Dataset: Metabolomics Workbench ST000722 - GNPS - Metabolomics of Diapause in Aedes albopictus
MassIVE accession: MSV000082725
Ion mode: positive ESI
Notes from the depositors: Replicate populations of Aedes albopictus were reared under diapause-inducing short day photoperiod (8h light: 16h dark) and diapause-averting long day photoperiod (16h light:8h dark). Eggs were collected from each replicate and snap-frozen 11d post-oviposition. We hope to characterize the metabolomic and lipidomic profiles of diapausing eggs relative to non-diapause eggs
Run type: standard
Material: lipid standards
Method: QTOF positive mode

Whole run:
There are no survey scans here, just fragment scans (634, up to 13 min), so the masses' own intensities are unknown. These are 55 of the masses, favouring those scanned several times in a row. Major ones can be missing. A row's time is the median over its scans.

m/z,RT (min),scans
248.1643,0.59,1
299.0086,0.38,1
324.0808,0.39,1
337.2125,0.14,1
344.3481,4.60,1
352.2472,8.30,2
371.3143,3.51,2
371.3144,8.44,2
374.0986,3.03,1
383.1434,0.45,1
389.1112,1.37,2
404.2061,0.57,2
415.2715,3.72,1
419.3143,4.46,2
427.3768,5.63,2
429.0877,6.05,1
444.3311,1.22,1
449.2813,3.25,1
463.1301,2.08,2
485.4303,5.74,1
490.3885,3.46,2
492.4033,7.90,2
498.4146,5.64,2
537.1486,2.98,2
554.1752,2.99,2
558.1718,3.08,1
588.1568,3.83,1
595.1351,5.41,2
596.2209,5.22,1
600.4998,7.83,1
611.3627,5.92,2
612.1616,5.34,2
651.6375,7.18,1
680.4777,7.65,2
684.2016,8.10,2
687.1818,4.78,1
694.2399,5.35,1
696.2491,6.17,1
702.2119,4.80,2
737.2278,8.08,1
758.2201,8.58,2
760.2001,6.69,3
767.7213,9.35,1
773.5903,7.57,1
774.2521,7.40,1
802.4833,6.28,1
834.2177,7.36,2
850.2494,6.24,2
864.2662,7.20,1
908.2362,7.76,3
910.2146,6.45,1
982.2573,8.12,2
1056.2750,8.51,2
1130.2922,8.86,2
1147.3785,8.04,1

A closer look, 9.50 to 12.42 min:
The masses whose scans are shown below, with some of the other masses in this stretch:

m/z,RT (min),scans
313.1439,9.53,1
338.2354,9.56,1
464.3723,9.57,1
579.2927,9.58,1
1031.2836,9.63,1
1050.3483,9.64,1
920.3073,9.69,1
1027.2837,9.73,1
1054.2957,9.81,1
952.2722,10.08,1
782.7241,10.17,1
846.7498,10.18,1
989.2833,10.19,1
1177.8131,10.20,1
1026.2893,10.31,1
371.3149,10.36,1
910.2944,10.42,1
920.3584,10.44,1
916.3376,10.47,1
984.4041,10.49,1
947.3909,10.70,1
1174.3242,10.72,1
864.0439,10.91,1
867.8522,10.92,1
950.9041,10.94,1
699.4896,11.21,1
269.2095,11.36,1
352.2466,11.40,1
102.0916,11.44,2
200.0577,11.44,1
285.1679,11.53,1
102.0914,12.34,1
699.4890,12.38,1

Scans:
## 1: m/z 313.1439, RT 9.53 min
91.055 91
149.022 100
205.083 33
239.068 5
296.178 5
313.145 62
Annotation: [M+H]+ of C19H20O4; probably Benzyl butyl phthalate, CCCCOC(=O)c1ccccc1C(=O)OCc1ccccc1 or a near isomer. Estimated probability 0.81.
Candidates for C19H20O4 [M+H]+, with the chance of each: Benzyl butyl phthalate, CCCCOC(=O)c1ccccc1C(=O)OCc1ccccc1 (0.45) | something else (0.55)
Assigned peaks: m/z 313.145 precursor | m/z 239.068 C15H11O3+ (C4H10O lost) | m/z 149.022 C8H5O3+ (C11H16O lost) | m/z 91.055 C7H7+

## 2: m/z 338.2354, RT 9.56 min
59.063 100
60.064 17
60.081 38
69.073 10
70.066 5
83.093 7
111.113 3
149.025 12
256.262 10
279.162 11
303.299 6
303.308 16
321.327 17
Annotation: Neutral losses: C3H9N to 279.162. Small ions: 60.081 C3H10N+.

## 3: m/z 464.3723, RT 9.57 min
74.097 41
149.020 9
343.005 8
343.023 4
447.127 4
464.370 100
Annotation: Ion formula probably C28H50NO4+. Estimated probability 0.81.
Assigned peaks: m/z 464.370 precursor | m/z 74.097 C4H12N+

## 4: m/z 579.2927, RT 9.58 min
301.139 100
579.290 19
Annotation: Ion formula probably C32H44NaO8+. This scan alone may not settle the call. Estimated probability 0.80.
Assigned peaks: m/z 579.290 precursor | m/z 301.139 C16H22NaO4+

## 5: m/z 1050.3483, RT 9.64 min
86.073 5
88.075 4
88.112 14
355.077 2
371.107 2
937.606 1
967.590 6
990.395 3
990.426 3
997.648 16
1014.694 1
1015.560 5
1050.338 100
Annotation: Small ions: 88.112 C5H14N+, 88.075 C4H10NO+.

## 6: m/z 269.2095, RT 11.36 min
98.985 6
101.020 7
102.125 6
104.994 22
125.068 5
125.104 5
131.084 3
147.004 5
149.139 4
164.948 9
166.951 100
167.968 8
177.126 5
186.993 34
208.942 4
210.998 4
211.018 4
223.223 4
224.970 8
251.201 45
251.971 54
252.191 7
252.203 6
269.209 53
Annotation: Ion formula probably C16H29O3+. The call may need more than this one scan.

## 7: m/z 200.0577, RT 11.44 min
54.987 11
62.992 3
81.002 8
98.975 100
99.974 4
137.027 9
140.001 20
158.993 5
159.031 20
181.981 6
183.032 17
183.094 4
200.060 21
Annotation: Probably not a sample metabolite as such: calcium adduct ion, CaC7H14NO3+. Estimated probability 0.58.

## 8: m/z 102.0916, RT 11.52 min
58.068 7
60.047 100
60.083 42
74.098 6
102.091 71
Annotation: Ion formula probably C5H12NO+.

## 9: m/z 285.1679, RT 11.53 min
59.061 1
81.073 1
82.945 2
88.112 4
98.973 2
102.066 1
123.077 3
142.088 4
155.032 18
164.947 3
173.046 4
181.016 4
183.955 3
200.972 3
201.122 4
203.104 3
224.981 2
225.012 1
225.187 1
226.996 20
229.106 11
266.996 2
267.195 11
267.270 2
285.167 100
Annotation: Neutral losses: C4H8 to 229.106. Small ions: 88.112 C5H14N+, 59.061 C2H7N2+.

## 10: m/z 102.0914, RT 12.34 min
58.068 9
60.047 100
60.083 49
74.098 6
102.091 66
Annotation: Ion formula probably C5H12NO+.

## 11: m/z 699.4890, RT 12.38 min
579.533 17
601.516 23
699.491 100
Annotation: Likely formula C37H73O8P ([M+Na]+, ion C37H73NaO8P+). Estimated probability 0.80.
Assigned peaks: m/z 699.491 precursor | m/z 601.516 C37H70NaO4+ (H3PO4 lost) | m/z 579.533 C35H72NaO4+ (C2HO4P lost)

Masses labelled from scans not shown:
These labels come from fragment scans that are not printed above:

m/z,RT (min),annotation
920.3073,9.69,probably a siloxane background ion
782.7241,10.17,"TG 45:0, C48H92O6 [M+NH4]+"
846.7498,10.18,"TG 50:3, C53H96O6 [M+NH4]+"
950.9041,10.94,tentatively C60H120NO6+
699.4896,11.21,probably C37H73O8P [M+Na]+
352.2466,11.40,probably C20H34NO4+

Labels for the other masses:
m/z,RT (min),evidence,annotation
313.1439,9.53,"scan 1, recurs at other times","likely Benzyl butyl phthalate or an isomer, C19H20O4 [M+H]+, usually a lab contaminant (perhaps background, or a peak's tail)"
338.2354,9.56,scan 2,unknown
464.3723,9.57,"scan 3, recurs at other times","tentatively C28H50NO4+ (perhaps background, or a peak's tail)"
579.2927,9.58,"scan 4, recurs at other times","tentatively C32H44NaO8+ (perhaps background, or a peak's tail)"
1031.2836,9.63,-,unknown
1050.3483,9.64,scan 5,unknown
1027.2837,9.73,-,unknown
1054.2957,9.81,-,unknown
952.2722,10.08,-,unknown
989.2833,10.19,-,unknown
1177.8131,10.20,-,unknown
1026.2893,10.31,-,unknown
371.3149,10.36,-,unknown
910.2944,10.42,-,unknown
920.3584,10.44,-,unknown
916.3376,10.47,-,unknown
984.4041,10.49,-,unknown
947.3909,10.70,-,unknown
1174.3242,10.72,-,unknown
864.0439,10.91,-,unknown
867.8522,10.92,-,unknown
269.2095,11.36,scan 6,tentatively C16H29O3+
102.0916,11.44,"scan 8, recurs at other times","tentatively C5H12NO+ (perhaps background, or a peak's tail)"
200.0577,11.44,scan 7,probably a calcium adduct ion
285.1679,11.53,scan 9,unknown
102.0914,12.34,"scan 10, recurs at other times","tentatively C5H12NO+ (perhaps background, or a peak's tail)"
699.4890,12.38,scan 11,probably C37H73O8P [M+Na]+